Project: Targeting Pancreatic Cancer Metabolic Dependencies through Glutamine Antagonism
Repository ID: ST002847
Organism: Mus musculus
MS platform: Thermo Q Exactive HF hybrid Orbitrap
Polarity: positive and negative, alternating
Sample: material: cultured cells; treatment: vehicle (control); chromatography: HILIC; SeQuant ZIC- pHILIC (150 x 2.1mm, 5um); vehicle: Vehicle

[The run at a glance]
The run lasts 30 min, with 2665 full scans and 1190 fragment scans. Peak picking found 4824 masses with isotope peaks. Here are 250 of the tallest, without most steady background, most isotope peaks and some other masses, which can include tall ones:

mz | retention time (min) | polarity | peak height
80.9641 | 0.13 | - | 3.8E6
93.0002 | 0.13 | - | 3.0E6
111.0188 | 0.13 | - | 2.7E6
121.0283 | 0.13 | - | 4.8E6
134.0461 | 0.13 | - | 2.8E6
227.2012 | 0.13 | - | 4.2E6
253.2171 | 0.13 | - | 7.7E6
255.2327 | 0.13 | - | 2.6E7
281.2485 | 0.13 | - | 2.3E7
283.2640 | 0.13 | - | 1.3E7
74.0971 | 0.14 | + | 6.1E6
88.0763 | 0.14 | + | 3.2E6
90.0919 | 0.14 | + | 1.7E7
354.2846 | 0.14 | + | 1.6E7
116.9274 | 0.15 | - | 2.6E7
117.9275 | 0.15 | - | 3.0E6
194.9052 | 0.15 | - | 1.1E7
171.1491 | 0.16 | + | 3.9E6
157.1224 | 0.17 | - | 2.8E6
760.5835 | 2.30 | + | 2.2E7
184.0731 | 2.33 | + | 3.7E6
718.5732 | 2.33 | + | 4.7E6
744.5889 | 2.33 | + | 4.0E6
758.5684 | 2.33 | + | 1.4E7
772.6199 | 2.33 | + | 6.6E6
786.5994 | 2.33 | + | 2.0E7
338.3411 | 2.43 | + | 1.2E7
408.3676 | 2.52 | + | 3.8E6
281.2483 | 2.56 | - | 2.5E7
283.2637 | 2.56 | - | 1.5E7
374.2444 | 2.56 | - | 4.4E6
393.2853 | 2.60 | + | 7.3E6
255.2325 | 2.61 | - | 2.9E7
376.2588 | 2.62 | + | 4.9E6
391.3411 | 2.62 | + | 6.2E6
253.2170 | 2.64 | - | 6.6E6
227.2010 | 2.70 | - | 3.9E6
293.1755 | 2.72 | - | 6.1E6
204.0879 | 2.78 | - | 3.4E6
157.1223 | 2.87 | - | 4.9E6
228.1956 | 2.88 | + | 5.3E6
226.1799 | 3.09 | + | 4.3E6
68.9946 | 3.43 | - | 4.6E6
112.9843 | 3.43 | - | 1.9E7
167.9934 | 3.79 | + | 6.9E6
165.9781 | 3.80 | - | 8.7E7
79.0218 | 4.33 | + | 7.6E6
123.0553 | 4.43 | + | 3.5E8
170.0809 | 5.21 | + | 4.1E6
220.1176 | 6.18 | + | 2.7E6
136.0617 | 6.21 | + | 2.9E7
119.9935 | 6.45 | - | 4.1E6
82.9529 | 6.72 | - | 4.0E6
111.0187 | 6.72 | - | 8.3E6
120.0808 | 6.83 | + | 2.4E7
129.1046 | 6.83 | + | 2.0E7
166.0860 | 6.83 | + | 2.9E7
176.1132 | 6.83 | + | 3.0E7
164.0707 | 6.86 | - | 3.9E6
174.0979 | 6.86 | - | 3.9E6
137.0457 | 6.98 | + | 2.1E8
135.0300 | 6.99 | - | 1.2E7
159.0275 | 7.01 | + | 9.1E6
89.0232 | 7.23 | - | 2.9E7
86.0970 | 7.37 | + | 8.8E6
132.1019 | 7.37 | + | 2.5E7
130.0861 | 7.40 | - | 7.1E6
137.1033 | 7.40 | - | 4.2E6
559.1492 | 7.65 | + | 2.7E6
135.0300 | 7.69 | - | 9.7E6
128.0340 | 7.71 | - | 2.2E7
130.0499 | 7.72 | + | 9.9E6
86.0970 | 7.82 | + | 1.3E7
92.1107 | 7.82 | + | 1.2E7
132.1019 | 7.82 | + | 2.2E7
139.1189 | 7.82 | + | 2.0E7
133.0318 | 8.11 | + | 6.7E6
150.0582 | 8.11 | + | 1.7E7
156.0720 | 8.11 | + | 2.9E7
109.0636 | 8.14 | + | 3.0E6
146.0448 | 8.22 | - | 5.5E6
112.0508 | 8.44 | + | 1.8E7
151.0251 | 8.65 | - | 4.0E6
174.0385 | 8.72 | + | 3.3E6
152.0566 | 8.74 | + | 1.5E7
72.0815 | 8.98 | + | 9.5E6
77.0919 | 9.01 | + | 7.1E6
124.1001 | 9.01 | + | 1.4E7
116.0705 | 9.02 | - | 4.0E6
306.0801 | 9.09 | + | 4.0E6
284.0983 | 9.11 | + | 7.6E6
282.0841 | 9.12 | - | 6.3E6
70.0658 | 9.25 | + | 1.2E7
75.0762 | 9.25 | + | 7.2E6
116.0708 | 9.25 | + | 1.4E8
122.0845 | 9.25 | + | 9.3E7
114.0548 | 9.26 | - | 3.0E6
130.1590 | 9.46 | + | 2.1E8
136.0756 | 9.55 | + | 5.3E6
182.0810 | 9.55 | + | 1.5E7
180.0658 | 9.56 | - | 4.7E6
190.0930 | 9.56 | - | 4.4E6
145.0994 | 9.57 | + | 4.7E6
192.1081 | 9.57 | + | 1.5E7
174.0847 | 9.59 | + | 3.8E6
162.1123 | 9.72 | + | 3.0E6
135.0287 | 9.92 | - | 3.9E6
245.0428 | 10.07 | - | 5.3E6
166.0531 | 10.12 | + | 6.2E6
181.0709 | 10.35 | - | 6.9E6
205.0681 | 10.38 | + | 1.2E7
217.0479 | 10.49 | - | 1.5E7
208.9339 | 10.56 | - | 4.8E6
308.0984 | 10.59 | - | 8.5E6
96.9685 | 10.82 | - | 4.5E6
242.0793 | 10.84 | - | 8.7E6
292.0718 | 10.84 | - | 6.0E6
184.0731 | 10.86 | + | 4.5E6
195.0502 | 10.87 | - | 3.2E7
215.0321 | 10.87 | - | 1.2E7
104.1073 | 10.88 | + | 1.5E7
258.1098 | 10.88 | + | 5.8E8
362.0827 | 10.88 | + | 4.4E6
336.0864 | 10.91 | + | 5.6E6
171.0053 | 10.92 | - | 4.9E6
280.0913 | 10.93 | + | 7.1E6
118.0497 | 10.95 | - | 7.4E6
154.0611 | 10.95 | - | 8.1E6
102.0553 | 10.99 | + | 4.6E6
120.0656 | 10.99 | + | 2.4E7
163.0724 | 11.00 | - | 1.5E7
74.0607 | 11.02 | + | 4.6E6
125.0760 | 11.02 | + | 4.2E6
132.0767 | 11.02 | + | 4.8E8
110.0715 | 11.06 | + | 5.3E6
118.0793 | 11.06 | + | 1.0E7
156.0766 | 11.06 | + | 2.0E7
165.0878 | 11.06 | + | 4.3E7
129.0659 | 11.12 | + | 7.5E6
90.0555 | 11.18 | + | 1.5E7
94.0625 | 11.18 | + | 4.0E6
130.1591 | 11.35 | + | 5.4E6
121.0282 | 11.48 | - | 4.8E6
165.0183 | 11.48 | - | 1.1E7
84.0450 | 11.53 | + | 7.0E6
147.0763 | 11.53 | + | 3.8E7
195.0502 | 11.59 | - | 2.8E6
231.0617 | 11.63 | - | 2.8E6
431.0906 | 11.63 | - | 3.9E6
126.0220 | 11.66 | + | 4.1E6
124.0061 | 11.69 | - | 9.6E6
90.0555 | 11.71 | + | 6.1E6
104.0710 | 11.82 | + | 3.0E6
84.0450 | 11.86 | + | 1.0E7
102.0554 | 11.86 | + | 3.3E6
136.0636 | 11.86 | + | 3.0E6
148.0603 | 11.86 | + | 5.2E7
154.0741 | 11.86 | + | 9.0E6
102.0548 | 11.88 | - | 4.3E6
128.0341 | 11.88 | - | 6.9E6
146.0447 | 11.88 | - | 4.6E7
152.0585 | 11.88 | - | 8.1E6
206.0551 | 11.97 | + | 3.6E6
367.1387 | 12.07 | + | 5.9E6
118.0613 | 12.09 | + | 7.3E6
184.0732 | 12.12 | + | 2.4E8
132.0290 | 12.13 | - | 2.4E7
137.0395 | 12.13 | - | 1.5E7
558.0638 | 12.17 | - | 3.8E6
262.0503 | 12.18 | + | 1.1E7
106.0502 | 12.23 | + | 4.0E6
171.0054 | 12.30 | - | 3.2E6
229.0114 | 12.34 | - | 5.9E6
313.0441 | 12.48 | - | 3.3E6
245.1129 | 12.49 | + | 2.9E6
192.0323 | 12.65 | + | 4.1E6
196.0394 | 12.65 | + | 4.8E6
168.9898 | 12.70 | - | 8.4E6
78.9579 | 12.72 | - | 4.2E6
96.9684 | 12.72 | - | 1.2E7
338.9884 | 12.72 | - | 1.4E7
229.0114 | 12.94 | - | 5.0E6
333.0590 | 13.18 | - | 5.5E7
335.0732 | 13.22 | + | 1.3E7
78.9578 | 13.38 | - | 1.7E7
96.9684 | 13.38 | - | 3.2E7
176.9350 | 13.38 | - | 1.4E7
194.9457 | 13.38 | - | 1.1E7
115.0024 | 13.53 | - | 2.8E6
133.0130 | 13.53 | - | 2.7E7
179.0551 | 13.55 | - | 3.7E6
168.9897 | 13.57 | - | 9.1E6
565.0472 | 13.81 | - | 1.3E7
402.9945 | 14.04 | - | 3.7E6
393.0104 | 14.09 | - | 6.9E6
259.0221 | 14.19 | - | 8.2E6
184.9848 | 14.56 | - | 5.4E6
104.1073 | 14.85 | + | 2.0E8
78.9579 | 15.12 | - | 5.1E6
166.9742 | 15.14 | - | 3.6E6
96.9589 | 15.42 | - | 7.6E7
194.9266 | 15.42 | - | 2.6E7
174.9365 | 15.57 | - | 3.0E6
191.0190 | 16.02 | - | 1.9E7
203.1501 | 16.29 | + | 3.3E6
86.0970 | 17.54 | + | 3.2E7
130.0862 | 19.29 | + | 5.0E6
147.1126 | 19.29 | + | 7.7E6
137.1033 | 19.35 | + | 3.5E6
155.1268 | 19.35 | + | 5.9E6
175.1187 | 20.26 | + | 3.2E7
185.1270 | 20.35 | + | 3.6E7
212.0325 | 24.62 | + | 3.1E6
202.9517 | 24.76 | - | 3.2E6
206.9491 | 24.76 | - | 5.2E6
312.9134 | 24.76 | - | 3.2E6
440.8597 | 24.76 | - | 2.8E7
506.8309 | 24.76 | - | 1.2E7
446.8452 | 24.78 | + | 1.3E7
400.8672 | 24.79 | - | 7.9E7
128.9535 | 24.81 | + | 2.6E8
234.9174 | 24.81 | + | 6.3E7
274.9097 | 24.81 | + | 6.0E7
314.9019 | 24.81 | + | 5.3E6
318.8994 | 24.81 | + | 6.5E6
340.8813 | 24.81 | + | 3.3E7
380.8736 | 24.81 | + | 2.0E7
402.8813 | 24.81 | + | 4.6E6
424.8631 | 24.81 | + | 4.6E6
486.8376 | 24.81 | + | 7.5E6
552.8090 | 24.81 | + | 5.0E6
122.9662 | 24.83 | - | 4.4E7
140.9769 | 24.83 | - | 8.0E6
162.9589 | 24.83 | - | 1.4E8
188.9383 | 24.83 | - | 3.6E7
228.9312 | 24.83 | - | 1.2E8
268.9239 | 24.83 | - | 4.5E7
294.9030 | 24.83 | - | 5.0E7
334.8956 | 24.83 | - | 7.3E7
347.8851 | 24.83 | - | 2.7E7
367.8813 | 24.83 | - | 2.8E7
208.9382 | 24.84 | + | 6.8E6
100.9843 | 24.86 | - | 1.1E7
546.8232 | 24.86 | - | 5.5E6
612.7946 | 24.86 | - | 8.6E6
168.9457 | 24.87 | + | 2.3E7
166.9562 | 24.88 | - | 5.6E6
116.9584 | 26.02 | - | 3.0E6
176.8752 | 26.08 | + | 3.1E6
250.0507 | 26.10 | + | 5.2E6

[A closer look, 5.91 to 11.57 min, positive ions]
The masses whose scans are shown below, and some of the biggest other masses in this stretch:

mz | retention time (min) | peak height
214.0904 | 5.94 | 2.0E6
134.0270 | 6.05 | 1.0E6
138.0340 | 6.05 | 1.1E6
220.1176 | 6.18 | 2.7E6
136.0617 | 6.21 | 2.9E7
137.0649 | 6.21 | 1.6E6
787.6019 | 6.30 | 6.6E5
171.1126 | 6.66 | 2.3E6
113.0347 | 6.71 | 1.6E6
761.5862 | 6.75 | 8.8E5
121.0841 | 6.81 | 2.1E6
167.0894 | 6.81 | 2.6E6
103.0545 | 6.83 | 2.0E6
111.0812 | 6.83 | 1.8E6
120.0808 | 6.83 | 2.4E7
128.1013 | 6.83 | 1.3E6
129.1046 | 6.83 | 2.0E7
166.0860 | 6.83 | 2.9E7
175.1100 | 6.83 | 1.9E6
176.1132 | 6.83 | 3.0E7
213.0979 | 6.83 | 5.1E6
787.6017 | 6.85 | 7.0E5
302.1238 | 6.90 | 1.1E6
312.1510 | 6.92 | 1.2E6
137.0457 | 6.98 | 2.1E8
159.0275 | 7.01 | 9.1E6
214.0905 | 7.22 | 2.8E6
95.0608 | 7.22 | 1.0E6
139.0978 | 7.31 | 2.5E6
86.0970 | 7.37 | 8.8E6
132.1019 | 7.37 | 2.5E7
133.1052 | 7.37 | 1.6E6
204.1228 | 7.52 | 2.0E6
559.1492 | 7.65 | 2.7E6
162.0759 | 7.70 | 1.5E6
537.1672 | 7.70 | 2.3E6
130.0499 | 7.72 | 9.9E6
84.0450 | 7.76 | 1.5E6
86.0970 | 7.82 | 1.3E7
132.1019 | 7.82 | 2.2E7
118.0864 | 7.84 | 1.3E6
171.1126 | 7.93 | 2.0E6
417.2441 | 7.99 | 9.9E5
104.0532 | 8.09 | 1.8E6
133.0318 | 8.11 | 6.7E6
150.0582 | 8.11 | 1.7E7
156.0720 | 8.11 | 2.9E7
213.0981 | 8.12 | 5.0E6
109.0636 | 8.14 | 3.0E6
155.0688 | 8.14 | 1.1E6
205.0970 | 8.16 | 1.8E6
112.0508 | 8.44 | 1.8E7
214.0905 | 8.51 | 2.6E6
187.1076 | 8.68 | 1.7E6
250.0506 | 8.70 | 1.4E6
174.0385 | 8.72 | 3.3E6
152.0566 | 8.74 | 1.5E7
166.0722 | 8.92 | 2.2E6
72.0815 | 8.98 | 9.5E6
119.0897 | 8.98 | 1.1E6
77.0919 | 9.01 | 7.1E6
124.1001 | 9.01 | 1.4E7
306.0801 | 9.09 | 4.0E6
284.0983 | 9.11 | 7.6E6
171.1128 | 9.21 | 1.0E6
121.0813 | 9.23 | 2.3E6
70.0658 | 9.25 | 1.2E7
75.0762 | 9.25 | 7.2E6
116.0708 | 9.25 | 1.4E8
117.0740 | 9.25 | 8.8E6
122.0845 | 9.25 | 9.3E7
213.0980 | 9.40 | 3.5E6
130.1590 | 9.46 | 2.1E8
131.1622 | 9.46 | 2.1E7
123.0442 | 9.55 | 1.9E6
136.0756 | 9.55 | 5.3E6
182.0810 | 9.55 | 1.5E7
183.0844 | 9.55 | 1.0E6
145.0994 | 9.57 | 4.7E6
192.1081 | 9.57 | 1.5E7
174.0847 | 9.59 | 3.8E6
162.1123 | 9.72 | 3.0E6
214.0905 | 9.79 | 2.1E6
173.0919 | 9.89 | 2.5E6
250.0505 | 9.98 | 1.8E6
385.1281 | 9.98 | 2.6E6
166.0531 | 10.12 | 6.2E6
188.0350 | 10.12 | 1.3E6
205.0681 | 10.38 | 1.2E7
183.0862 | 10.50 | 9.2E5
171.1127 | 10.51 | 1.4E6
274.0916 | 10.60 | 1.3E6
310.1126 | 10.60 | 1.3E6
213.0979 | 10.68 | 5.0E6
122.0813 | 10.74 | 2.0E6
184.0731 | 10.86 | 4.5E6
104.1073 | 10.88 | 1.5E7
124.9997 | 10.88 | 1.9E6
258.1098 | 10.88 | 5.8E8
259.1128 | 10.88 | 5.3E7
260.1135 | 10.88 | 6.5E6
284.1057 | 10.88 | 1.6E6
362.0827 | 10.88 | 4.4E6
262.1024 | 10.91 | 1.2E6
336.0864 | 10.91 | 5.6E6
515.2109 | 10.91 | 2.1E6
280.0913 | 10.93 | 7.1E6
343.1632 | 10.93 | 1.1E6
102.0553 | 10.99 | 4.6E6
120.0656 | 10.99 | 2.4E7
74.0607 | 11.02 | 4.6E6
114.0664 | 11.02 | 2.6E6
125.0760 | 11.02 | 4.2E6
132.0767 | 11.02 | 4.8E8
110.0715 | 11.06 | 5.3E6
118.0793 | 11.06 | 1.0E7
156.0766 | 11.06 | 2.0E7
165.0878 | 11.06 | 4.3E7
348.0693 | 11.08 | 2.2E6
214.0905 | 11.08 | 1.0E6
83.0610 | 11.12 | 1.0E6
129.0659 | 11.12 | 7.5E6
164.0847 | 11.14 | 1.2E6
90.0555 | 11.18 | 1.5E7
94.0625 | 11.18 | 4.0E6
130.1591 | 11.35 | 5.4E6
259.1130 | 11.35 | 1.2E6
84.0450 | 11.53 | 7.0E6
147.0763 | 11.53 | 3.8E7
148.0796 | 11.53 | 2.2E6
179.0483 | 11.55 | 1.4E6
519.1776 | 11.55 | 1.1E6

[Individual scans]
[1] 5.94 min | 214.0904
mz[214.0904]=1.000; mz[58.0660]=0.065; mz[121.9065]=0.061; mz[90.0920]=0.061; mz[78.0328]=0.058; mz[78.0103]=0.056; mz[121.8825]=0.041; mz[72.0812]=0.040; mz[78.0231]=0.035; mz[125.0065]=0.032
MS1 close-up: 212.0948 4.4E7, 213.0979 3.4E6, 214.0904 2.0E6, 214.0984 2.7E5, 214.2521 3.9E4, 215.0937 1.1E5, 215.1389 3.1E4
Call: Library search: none. Formula: undetermined.

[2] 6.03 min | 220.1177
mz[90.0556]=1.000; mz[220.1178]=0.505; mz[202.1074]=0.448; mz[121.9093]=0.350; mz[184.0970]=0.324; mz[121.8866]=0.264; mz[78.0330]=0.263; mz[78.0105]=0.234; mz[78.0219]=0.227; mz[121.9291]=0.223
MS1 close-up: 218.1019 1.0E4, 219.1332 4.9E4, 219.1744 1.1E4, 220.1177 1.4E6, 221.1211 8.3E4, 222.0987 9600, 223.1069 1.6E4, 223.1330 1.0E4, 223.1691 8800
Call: [M+H]+ of C9H17NO5; best candidate, uncertain: pantothenic acid, CC(C)(CO)C(O)C(=O)NCCC(=O)O.

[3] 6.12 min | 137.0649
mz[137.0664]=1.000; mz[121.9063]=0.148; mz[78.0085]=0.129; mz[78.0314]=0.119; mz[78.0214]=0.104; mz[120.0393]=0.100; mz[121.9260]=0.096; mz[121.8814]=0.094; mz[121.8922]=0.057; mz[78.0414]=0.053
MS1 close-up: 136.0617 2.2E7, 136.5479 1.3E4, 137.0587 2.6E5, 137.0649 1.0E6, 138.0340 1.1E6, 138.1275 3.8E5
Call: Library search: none. Formula: undetermined. Neutral losses: NH3 to 120.0393.

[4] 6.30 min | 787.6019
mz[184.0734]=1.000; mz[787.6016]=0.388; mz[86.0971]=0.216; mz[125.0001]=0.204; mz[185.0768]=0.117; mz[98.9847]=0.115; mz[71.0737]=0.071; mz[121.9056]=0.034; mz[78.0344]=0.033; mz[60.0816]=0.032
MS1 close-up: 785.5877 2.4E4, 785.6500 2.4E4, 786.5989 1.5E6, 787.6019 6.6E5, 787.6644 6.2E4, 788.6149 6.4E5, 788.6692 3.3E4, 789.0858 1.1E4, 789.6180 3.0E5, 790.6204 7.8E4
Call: Ion formula probably C44H85NO8P+. The selected precursor is its M+1 isotope peak. Confidence 0.82.

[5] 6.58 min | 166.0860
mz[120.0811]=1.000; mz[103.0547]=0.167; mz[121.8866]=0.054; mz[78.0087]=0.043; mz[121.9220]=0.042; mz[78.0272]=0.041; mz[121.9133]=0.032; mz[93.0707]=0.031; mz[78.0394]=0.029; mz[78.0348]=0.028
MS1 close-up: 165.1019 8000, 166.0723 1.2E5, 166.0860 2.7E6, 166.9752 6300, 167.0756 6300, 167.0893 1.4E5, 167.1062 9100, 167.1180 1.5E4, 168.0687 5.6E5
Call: [M+H]+ of C9H11NO2; best candidate, uncertain: Phenylalanine, NC(Cc1ccccc1)C(=O)O. The call may need more than this one scan. Confidence 0.67.
Fragment ions:
  120.0811 = C8H10N+ (CH2O2 lost)
  103.0547 = C8H7+ (CH5NO2 lost)
Possible structures for C9H11NO2 [M+H]+ (probability):
  Phenylalanine, NC(Cc1ccccc1)C(=O)O 0.67
  none of these 0.33

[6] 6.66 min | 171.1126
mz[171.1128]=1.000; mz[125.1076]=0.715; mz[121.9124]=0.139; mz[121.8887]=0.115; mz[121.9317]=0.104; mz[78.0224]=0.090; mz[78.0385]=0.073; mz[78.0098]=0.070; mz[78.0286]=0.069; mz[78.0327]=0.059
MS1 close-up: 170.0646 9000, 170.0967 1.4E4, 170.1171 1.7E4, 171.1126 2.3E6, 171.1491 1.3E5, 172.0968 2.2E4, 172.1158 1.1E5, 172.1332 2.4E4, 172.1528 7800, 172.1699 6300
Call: Likely formula C8H14N2O2 ([M+H]+, ion C8H15N2O2+). Confidence 0.80.
Fragment ions:
  171.1128 = precursor
  125.1076 = C7H13N2+ (CH2O2 lost)
  78.0224 = C4H2N2+•

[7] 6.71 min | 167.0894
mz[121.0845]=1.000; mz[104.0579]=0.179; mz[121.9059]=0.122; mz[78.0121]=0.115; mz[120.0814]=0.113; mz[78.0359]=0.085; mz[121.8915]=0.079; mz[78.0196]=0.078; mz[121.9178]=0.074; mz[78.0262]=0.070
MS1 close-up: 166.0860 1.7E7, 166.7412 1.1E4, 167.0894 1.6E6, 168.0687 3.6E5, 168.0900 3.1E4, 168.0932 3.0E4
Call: Composition C9H12NO2+; not identified further. The selected precursor is its M+1 isotope peak.

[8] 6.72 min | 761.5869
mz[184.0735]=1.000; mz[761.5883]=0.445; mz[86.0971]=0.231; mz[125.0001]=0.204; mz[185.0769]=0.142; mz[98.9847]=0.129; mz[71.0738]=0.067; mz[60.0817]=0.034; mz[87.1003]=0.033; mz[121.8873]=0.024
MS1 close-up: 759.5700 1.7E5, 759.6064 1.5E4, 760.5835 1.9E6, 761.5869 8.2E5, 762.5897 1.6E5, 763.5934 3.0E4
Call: Composition C42H83NO8P+; not identified further. Confidence 0.97. Class: Glycerophospholipids. The selected precursor is its M+1 isotope peak.

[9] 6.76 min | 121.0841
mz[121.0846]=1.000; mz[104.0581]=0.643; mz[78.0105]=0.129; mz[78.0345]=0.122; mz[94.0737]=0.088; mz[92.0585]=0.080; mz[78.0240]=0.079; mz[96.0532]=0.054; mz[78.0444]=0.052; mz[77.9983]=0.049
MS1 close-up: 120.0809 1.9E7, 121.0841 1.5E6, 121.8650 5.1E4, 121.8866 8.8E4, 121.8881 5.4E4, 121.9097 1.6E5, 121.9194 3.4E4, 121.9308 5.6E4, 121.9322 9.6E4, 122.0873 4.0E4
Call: Ion formula probably C8H10N+. The selected precursor is its M+1 isotope peak.

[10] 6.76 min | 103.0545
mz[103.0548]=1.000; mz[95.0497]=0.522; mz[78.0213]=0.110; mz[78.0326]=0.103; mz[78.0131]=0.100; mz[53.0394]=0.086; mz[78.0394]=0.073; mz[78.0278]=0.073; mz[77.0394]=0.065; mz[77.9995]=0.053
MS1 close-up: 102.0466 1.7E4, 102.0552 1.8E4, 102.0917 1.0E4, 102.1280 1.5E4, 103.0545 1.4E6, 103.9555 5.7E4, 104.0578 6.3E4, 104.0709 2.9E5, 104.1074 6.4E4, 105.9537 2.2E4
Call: Comes out with scan 5, which has this ion among its fragments, so it may be a piece formed before the scan. Going by this scan only: Ion formula probably C8H7+.

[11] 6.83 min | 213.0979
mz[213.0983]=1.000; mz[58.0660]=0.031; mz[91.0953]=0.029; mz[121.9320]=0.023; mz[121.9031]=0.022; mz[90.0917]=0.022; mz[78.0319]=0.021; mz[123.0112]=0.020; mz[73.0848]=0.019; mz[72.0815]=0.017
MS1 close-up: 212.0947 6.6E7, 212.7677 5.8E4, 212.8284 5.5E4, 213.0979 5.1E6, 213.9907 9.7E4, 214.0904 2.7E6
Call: Composition C7H18NO4S+; not identified further. The selected precursor is its M+1 isotope peak.

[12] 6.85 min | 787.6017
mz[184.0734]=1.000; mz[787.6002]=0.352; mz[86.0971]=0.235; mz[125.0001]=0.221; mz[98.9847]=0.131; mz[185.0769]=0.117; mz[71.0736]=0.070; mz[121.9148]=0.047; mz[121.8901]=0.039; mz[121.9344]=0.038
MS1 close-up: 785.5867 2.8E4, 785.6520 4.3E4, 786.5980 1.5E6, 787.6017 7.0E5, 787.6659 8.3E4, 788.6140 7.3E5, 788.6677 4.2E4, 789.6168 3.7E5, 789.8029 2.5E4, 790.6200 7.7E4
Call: Composition C44H85NO8P+; not identified further. The selected precursor is its M+1 isotope peak. Confidence 0.97.

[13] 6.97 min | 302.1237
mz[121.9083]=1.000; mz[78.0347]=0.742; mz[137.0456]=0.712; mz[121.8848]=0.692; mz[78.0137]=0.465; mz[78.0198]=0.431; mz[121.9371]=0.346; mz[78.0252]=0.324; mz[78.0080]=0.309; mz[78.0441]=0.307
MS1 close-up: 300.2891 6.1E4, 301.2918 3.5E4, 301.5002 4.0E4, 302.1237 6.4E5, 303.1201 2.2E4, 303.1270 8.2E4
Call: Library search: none. Formula: undetermined.

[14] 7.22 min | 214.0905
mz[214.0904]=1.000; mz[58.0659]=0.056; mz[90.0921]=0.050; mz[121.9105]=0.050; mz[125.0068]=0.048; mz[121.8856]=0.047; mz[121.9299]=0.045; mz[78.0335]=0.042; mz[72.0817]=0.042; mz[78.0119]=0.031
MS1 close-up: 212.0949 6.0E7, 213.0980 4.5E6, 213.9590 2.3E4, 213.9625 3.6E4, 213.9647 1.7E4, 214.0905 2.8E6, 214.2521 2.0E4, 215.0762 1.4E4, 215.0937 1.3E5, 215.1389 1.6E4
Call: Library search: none. Formula: undetermined.

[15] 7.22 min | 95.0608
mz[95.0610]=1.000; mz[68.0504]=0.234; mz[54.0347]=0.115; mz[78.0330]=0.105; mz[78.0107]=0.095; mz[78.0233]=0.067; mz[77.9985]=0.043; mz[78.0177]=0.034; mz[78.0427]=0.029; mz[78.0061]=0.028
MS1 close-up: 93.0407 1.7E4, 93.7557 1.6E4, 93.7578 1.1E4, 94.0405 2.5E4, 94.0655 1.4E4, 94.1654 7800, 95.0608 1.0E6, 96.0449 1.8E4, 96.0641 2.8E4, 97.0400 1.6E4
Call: Composition C5H7N2+; not identified further.

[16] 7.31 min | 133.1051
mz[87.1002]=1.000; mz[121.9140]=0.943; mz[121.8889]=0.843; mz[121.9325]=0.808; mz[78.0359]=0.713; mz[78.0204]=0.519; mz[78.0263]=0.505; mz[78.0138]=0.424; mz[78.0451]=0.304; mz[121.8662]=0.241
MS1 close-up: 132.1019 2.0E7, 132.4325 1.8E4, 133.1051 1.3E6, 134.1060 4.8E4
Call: Ion formula probably C6H14NO2+. The selected precursor is its M+1 isotope peak.

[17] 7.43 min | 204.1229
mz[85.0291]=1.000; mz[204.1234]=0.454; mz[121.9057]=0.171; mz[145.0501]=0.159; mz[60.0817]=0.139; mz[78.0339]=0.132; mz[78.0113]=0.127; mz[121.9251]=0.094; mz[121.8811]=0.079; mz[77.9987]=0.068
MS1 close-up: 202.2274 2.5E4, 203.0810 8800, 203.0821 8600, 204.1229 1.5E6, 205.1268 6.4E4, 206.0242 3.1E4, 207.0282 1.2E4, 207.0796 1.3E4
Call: [M]+ of C9H18NO4; best candidate, uncertain: Acetylcarnitine, CC(=O)OC(CC(=O)O)C[N+](C)(C)C. This scan alone may not settle the call. Confidence 0.54.
Fragment ions:
  204.1234 = precursor
  145.0501 = C6H9O4+ (C3H9N lost)
  85.0291 = C4H5O2+ (C5H13NO2 lost)
  78.0339 = C5H4N+
  77.9987 = C4NO+
  60.0817 = C3H10N+ (C6H8O4 lost)
Possible structures for C9H18NO4 [M]+ (probability):
  Acetylcarnitine, CC(=O)OC(CC(=O)O)C[N+](C)(C)C 0.54
  none of these 0.46

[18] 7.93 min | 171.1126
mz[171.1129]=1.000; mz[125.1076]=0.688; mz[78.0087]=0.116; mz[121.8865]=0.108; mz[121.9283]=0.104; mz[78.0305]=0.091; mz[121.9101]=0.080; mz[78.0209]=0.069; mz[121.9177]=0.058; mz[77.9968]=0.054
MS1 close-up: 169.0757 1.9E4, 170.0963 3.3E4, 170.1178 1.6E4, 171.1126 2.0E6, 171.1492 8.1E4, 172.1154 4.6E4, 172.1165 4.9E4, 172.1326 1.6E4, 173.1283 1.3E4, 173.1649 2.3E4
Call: Likely formula C8H14N2O2 ([M+H]+, ion C8H15N2O2+). Confidence 0.80. Class: Carboxylic acids and derivatives.
Fragment ions:
  171.1129 = precursor
  125.1076 = C7H13N2+ (CH2O2 lost)

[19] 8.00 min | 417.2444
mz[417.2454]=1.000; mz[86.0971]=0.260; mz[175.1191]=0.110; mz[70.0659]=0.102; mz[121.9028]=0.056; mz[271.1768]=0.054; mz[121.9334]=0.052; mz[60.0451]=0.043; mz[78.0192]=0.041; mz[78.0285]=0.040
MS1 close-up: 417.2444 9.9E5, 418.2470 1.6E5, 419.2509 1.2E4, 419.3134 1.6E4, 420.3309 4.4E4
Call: Likely formula C17H32N6O6 ([M+H]+, ion C17H33N6O6+). Confidence 0.76.
Fragment ions:
  417.2454 = precursor
  271.1768 = C12H23N4O3+ (C5H10N2O3 lost)
  175.1191 = C6H15N4O2+
  86.0971 = C5H12N+
  78.0192 = CH4NO3+
  70.0659 = C4H8N+
  60.0451 = C2H6NO+
Possible structures for C17H32N6O6 [M+H]+ (probability):
  CC(C)CC(NC(=O)CCC(N)C(=O)O)C(=O)NC(CCCN=C(N)N)C(=O)O 0.16
  glutamylleucylarginine, CC(C)CC(NC(=O)C(N)CCC(=O)O)C(=O)NC(CCCN=C(N)N)C(=O)O 0.03
  leucylglutamylarginine, CC(C)CC(N)C(=O)NC(CCC(=O)O)C(=O)NC(CCCN=C(N)N)C(=O)O 0.03
  none of these 0.78

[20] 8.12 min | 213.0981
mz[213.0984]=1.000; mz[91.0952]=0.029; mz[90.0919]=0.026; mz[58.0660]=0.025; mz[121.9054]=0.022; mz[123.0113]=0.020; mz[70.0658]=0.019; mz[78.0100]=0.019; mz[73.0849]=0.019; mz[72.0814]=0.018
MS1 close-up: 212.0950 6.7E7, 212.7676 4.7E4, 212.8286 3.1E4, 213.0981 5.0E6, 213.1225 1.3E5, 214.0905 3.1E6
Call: Composition C7H18NO4S+; not identified further. The selected precursor is its M+1 isotope peak. Confidence 0.98.

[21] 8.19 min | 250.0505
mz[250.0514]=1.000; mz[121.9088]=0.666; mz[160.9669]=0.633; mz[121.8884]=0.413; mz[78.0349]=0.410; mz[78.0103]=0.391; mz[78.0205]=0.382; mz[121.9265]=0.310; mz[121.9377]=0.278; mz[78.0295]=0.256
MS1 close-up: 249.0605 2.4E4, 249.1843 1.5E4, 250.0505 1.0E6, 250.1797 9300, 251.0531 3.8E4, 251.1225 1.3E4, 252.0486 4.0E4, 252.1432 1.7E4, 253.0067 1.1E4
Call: Likely inorganic or metal-containing ion. This scan alone may not settle the call. Confidence 0.78.

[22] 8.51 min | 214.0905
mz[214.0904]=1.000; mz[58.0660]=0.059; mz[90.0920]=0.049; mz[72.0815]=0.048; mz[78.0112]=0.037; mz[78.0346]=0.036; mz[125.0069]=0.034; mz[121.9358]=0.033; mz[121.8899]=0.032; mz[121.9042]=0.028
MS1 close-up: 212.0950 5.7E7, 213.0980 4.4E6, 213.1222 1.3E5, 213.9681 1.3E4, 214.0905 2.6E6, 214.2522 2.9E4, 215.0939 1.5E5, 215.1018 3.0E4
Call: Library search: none. Formula: undetermined.

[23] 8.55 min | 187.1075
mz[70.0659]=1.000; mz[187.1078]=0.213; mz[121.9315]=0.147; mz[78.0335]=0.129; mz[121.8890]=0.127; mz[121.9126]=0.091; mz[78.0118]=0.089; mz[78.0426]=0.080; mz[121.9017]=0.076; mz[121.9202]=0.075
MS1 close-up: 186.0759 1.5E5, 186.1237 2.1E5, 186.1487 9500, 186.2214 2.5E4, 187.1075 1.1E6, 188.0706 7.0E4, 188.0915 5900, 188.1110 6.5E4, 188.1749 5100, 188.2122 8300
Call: Likely formula C8H14N2O3 ([M+H]+, ion C8H15N2O3+). Confidence 0.74.
Fragment ions:
  187.1078 = precursor
  78.0335 = C5H4N+
  70.0659 = C4H8N+ (C4H7NO3 lost)

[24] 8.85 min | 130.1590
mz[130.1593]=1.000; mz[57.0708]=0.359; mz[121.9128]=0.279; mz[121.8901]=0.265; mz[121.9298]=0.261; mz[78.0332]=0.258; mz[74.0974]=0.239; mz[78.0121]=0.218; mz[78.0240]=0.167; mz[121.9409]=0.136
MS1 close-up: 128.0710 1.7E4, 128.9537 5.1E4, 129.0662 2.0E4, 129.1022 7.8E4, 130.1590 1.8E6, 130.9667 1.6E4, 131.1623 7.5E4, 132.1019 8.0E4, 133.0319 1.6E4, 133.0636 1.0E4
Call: Ion formula probably C8H20N+. Some main peaks are unassigned, so the spectrum may be mixed.

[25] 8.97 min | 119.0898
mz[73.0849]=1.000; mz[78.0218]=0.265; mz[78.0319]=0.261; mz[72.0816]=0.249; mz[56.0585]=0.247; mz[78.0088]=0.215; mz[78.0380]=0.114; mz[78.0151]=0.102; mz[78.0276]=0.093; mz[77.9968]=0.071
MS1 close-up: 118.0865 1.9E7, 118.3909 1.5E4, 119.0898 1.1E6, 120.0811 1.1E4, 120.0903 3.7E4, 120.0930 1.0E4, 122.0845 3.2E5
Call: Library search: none. Formula: undetermined. Neutral losses: CH2O2 to 73.0849.

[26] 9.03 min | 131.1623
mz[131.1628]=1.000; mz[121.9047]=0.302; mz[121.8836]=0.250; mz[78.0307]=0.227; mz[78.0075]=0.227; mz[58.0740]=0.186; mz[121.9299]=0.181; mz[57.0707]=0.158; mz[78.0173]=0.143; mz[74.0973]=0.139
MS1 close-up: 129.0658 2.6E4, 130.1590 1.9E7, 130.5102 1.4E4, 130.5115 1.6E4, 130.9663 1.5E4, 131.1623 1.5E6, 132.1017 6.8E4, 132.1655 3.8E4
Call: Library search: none. Formula: undetermined.

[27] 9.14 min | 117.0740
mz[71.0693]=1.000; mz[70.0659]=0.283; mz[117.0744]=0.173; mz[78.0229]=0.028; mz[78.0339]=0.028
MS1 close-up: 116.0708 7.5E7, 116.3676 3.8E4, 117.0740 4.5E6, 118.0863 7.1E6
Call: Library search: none. Formula: undetermined. Neutral losses: CH2O2 to 71.0693.

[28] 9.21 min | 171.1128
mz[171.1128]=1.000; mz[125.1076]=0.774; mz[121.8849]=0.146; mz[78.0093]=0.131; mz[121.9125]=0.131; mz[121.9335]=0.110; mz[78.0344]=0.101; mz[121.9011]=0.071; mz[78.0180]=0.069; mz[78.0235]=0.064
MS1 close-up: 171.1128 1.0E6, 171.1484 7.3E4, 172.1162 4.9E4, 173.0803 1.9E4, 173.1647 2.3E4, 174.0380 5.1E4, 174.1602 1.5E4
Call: Likely formula C8H14N2O2 ([M+H]+, ion C8H15N2O2+). Confidence 0.80.
Fragment ions:
  171.1128 = precursor
  125.1076 = C7H13N2+ (CH2O2 lost)
  78.0344 = C5H4N+

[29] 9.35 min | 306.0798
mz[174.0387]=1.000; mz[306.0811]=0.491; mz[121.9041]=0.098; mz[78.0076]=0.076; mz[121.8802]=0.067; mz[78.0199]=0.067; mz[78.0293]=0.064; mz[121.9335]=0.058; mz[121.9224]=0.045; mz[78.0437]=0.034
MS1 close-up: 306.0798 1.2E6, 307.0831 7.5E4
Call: Likely formula C10H13N5O5 ([M+Na]+, ion C10H13N5NaO5+). This ion alone may not settle the call. Confidence 0.86.
Fragment ions:
  306.0811 = precursor
  78.0199 = CH4NO3+

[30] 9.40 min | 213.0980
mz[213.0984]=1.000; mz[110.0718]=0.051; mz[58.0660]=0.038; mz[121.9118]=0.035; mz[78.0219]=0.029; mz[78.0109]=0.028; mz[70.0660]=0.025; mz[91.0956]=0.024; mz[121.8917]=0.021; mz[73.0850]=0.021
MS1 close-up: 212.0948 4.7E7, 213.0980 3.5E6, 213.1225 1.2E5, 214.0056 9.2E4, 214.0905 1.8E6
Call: Composition C7H18NO4S+; not identified further. The selected precursor is its M+1 isotope peak.

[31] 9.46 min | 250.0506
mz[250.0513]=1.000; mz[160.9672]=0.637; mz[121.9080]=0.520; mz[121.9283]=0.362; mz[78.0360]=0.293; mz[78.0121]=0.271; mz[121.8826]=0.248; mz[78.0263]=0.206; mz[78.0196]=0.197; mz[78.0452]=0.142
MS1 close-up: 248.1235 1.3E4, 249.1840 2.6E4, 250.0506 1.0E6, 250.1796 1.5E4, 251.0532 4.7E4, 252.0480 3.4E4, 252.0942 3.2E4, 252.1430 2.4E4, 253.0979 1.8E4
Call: Composition C7H17KNO4S+; not identified further. This ion alone may not settle the call.

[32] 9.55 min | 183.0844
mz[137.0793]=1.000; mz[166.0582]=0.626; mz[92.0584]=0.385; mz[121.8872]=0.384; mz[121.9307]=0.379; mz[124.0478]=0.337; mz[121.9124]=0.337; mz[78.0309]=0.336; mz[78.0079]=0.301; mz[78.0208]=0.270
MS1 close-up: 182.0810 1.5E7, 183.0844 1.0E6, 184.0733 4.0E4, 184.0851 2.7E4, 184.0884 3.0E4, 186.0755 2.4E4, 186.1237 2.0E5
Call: Composition C9H12NO3+; not identified further. The selected precursor is its M+1 isotope peak.

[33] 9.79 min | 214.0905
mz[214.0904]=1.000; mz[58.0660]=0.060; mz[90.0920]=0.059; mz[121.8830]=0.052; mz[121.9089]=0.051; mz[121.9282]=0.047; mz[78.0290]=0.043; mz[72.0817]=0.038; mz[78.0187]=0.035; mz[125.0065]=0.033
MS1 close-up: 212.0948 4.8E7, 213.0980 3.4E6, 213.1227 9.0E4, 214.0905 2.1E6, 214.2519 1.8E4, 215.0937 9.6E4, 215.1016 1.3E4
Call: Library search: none. Formula: undetermined.

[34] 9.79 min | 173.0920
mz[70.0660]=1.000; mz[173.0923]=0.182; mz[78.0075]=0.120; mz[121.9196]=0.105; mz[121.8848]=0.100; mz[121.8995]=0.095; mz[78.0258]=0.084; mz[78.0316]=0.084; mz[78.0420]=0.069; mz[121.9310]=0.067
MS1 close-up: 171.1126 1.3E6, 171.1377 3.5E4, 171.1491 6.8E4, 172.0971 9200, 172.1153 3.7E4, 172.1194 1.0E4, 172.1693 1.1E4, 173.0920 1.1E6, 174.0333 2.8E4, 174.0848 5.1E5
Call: Likely formula C7H12N2O3 ([M+H]+, ion C7H13N2O3+). Confidence 0.71. Class: Carboxylic acids and derivatives. This scan alone may not settle the call.
Fragment ions:
  173.0923 = precursor
  70.0660 = C4H8N+ (C3H5NO3 lost)
Possible structures for C7H12N2O3 [M+H]+ (probability):
  H-pro-gly-oh, O=C(O)CNC(=O)C1CCCN1 0.09
  Glycyl-L-proline, NCC(=O)N1CCCC1C(=O)O 0.03
  none of these 0.88

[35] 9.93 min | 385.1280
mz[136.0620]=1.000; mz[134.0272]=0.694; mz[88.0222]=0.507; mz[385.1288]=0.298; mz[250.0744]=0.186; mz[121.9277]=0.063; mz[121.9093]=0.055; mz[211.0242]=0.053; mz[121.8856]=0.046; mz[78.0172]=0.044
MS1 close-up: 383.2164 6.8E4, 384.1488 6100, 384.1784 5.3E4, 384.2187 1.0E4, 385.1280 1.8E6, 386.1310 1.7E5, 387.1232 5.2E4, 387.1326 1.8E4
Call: [M+H]+ of C14H20N6O5S, probably S-adenosylhomocysteine, Nc1ncnc2c1ncn2C1OC(CSCCC(N)C(=O)O)C(O)C1O. Confidence 0.89.
Fragment ions:
  385.1288 = precursor
  134.0272 = C4H8NO2S+ from *SCCC(N)C(=O)O
  88.0222 = C3H6NS+
Possible structures for C14H20N6O5S [M+H]+ (probability):
  S-adenosylhomocysteine, Nc1ncnc2c1ncn2C1OC(CSCCC(N)C(=O)O)C(O)C1O 0.89
  none of these 0.11

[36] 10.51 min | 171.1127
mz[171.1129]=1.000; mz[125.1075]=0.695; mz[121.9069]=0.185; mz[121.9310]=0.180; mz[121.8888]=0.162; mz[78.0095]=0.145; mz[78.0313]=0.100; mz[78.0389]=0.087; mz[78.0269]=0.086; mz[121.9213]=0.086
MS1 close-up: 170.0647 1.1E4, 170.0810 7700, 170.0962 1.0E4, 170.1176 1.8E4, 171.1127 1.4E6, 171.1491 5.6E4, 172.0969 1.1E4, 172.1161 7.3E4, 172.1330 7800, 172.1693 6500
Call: Likely formula C8H14N2O2 ([M+H]+, ion C8H15N2O2+).

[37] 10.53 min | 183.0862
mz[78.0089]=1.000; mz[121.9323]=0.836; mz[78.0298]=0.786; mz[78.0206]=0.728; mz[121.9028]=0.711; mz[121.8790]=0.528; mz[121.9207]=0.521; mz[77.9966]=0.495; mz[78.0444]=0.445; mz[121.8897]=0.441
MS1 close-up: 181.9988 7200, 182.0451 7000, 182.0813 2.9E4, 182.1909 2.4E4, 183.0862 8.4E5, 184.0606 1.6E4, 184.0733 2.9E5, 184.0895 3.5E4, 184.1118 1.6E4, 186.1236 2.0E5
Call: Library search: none. Formula: undetermined.

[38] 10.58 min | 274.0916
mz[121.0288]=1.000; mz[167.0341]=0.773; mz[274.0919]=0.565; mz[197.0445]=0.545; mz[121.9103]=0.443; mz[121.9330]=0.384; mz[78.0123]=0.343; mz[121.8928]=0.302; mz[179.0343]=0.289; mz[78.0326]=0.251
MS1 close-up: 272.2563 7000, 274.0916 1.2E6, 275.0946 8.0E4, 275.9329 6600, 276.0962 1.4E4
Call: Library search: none. Formula: undetermined.

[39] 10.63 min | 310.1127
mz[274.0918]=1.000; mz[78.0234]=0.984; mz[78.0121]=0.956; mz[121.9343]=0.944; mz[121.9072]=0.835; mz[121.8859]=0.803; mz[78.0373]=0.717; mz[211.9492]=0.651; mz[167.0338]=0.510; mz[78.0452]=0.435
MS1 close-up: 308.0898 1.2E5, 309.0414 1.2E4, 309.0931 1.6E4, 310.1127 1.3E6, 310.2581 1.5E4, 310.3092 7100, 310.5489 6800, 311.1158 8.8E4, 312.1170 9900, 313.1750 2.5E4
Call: Ion formula probably C11H20NO9+. Some main peaks are unassigned, so the spectrum may be mixed.

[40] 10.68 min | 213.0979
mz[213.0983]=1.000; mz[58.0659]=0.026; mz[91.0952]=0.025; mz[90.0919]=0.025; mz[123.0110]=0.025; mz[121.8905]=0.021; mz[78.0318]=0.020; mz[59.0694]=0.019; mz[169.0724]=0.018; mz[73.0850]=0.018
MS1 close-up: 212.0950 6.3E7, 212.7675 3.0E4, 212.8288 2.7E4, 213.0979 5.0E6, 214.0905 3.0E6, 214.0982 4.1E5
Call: Composition C7H18NO4S+; not identified further. The selected precursor is its M+1 isotope peak.

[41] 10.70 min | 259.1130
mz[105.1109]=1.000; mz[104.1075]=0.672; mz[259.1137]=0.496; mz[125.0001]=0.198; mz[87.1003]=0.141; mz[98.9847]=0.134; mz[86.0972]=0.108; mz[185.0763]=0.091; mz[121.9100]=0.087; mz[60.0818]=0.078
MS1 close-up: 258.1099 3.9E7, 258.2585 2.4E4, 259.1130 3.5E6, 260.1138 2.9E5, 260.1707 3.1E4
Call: Composition C8H21NO6P+; not identified further. The selected precursor is its M+1 isotope peak.

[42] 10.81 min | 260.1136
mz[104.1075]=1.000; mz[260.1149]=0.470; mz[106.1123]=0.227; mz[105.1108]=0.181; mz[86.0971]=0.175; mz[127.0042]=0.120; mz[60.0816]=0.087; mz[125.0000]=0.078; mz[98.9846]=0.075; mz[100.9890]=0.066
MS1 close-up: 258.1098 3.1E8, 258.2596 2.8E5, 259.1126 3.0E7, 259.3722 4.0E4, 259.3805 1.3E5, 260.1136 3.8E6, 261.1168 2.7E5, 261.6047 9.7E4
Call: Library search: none. Formula candidates: C12H22NOS2+ 0.13.

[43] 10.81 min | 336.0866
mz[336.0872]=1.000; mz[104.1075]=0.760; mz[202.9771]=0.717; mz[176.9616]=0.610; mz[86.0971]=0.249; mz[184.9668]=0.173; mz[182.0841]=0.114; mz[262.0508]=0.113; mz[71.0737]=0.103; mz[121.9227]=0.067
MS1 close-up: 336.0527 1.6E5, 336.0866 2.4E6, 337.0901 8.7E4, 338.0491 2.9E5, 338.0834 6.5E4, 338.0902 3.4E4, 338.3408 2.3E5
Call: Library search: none. Formula: undetermined.

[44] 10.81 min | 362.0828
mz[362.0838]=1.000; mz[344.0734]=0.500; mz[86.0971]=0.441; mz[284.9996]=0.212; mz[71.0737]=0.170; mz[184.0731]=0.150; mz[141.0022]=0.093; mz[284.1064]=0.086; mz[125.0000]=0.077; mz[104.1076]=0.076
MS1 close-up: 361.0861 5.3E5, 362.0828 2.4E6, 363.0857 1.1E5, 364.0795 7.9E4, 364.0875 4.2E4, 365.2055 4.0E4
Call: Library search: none. Formula: undetermined.

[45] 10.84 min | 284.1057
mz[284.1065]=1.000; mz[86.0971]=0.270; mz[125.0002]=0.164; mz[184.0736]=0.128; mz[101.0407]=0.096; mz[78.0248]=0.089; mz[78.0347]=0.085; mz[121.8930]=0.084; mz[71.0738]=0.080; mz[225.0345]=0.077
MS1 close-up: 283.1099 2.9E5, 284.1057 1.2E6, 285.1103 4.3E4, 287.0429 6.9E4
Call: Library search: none. Formula: undetermined. Neutral losses: C3H9N to 225.0345.

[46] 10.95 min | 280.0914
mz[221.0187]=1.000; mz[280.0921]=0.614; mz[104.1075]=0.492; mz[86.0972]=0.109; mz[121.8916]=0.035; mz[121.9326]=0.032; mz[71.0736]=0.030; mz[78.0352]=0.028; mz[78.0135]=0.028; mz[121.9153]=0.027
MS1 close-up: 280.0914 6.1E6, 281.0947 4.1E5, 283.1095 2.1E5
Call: Best structure, with high confidence: Glycero-3-phosphocholine, C[N+](C)(C)CCOP(=O)([O-])OCC(O)CO (C8H20NO6P, [M+Na]+).

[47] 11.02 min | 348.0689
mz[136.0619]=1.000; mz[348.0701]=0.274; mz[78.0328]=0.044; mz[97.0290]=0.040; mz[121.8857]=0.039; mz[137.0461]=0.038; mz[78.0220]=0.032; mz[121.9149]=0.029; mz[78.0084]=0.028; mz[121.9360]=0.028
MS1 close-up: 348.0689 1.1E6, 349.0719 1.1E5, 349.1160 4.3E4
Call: [M+H]+ of C10H14N5O7P, probably adenosine 5'-monophosphate, Nc1ncnc2c1ncn2C1OC(COP(=O)(O)O)C(O)C1O. Confidence 0.75.
Possible structures for C10H14N5O7P [M+H]+ (probability):
  adenosine 5'-monophosphate, Nc1ncnc2c1ncn2C1OC(COP(=O)(O)O)C(O)C1O 0.75
  2'-Adenylic acid, Nc1ncnc2c1ncn2C1OC(CO)C(O)C1OP(=O)(O)O 0.04
  3'-AMP, Nc1ncnc2c1ncn2C1OC(CO)C(OP(=O)(O)O)C1O 0.03
  none of these 0.18

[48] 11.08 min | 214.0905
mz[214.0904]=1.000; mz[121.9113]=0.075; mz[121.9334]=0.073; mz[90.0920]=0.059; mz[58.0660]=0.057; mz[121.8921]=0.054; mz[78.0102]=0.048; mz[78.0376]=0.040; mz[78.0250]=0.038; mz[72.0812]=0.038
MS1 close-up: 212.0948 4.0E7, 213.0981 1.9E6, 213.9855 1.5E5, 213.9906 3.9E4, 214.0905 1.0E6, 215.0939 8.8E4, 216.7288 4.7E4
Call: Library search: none. Formula: undetermined.

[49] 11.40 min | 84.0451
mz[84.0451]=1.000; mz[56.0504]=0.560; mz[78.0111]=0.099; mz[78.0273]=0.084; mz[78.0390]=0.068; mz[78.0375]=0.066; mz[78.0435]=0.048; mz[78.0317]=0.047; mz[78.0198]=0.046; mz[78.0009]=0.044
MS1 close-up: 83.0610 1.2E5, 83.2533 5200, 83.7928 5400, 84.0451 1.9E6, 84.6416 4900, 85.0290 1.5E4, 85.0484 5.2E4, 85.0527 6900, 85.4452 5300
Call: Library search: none. Formula: undetermined. Neutral losses: CO to 56.0504.

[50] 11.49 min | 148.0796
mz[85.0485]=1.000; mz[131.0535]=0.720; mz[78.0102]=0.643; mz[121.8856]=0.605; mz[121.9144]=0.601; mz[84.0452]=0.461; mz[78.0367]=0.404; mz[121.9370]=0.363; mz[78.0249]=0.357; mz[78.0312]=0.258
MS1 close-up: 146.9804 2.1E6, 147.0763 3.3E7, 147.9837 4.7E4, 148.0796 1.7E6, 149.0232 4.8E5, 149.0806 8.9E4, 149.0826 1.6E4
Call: Composition C5H11N2O3+; not identified further. The selected precursor is its M+1 isotope peak.

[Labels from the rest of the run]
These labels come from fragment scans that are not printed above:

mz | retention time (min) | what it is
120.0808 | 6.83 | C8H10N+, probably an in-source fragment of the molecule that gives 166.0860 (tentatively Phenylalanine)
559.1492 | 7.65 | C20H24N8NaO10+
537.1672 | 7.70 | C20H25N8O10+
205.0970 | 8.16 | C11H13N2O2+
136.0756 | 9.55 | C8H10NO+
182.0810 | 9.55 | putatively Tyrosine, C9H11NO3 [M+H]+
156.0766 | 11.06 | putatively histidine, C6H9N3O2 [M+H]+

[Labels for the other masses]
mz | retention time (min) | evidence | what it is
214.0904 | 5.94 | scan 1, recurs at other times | unknown (perhaps background, or a peak's tail)
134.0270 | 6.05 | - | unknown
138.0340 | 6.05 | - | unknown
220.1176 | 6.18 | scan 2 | tentatively pantothenic acid, C9H17NO5 [M+H]+
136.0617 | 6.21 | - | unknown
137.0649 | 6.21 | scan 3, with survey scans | probably an isotope peak of 136.0617
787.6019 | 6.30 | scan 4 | perhaps an isotope peak of C44H85NO8P+
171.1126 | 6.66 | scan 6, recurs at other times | probably C8H14N2O2 [M+H]+ (perhaps background, or a peak's tail)
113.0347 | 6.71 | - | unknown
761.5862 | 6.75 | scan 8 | perhaps an isotope peak of C42H83NO8P+
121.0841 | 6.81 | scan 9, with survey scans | probably an isotope peak of 120.0808
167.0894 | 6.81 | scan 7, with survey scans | probably an isotope peak of 166.0860
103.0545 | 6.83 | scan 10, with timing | C8H7+, probably an in-source fragment of the molecule that gives 166.0860 (tentatively Phenylalanine)
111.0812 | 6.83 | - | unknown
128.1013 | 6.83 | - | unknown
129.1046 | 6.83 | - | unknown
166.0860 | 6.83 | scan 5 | tentatively Phenylalanine, C9H11NO2 [M+H]+
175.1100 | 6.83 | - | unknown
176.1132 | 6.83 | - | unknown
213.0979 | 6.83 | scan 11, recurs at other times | perhaps an isotope peak of C7H18NO4S+ (perhaps background, or a peak's tail)
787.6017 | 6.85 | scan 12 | perhaps an isotope peak of C44H85NO8P+
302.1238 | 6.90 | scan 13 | unknown
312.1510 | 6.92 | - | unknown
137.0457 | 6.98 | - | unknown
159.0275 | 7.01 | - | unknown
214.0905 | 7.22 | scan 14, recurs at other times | unknown (perhaps background, or a peak's tail)
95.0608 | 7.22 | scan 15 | probably C5H7N2+
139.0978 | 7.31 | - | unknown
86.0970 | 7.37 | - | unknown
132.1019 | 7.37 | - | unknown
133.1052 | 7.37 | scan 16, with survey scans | probably an isotope peak of 132.1019
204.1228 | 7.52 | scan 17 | tentatively Acetylcarnitine, C9H18NO4 [M]+
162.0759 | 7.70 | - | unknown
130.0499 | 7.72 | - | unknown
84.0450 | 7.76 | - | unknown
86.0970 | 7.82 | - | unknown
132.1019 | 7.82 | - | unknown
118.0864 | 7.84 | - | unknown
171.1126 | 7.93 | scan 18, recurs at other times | probably C8H14N2O2 [M+H]+ (perhaps background, or a peak's tail)
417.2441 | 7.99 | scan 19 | probably C17H32N6O6 [M+H]+
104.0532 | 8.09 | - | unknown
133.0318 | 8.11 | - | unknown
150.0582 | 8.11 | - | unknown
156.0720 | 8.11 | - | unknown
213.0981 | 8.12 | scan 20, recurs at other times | perhaps an isotope peak of C7H18NO4S+ (perhaps background, or a peak's tail)
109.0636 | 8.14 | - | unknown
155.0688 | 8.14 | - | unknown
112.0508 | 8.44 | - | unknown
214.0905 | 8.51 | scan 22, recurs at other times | unknown (perhaps background, or a peak's tail)
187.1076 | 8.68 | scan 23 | probably C8H14N2O3 [M+H]+
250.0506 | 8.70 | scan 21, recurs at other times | probably an inorganic or metal-containing ion (perhaps background, or a peak's tail)
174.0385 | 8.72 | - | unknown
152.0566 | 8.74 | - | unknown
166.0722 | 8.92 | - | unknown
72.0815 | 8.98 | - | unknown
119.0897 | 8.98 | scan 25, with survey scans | probably an isotope peak of 118.0864
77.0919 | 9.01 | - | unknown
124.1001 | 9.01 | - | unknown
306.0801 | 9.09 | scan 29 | probably C10H13N5O5 [M+Na]+
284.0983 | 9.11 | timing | probably [M+H]+ of the molecule that gives 306.0801 (C10H13N5O5)
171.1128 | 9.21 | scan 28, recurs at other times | probably C8H14N2O2 [M+H]+ (perhaps background, or a peak's tail)
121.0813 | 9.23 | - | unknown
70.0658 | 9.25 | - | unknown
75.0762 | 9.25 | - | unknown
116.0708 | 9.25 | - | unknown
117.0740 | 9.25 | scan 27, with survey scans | probably an isotope peak of 116.0708
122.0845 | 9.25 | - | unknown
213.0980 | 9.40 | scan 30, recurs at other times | perhaps an isotope peak of C7H18NO4S+ (perhaps background, or a peak's tail)
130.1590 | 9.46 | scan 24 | tentatively C8H20N+ (the spectrum may be mixed)
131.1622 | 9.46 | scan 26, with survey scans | probably an isotope peak of 130.1590
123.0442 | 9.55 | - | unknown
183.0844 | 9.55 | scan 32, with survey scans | probably an isotope peak of 182.0810
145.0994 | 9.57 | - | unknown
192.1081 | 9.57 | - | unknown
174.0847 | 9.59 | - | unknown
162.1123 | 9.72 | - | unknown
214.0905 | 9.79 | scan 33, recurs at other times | unknown (perhaps background, or a peak's tail)
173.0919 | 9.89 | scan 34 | probably C7H12N2O3 [M+H]+
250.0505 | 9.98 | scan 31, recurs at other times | probably C7H17KNO4S+ (perhaps background, or a peak's tail)
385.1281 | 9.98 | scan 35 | likely S-adenosylhomocysteine, C14H20N6O5S [M+H]+
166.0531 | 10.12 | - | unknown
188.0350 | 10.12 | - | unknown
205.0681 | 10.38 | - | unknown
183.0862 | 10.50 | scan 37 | unknown
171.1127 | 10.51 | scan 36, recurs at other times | probably C8H14N2O2 [M+H]+ (perhaps background, or a peak's tail)
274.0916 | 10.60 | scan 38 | unknown
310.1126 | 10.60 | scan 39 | tentatively C11H20NO9+ (the spectrum may be mixed)
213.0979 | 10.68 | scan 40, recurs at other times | perhaps an isotope peak of C7H18NO4S+ (perhaps background, or a peak's tail)
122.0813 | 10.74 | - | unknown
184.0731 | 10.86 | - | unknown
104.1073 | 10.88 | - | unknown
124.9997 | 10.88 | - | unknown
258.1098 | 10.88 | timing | probably [M+H]+ of the molecule that gives 280.0913 (likely Glycero-3-phosphocholine)
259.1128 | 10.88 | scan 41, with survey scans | probably an isotope peak of 258.1098
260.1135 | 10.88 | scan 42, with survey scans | probably an isotope peak of 258.1098
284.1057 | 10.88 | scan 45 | unknown
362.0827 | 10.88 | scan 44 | unknown
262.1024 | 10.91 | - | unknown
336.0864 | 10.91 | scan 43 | unknown
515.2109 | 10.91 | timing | probably [2M+H]+ of the molecule that gives 280.0913 (likely Glycero-3-phosphocholine)
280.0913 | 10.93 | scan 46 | likely Glycero-3-phosphocholine, C8H20NO6P [M+Na]+
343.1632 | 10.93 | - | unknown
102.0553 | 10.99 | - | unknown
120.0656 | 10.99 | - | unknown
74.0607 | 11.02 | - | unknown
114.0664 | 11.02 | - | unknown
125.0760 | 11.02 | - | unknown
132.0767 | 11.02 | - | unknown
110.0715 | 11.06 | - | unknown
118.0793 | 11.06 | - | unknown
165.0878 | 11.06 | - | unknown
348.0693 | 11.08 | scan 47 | likely adenosine 5'-monophosphate, C10H14N5O7P [M+H]+
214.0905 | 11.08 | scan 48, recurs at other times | unknown (perhaps background, or a peak's tail)
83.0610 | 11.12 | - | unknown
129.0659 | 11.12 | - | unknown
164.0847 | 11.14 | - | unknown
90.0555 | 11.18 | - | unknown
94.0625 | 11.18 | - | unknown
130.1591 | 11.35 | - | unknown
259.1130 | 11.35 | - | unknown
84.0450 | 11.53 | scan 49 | unknown
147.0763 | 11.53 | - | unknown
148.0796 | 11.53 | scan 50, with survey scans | probably an isotope peak of 147.0763
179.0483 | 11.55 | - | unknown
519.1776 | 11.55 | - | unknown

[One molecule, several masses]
- At 6.83 min, 3 masses probably come from one molecule, tentatively Phenylalanine (C9H11NO2): 166.0860 [M+H]+, 103.0545 fragment and 120.0808 fragment.
- At 9.09 min, 2 masses probably come from one molecule, C10H13N5O5: 306.0801 [M+Na]+ and 284.0983 [M+H]+.
- At 10.93 min, 3 masses probably come from one molecule, likely Glycero-3-phosphocholine (C8H20NO6P): 280.0913 [M+Na]+, 258.1098 [M+H]+ and 515.2109 [2M+H]+.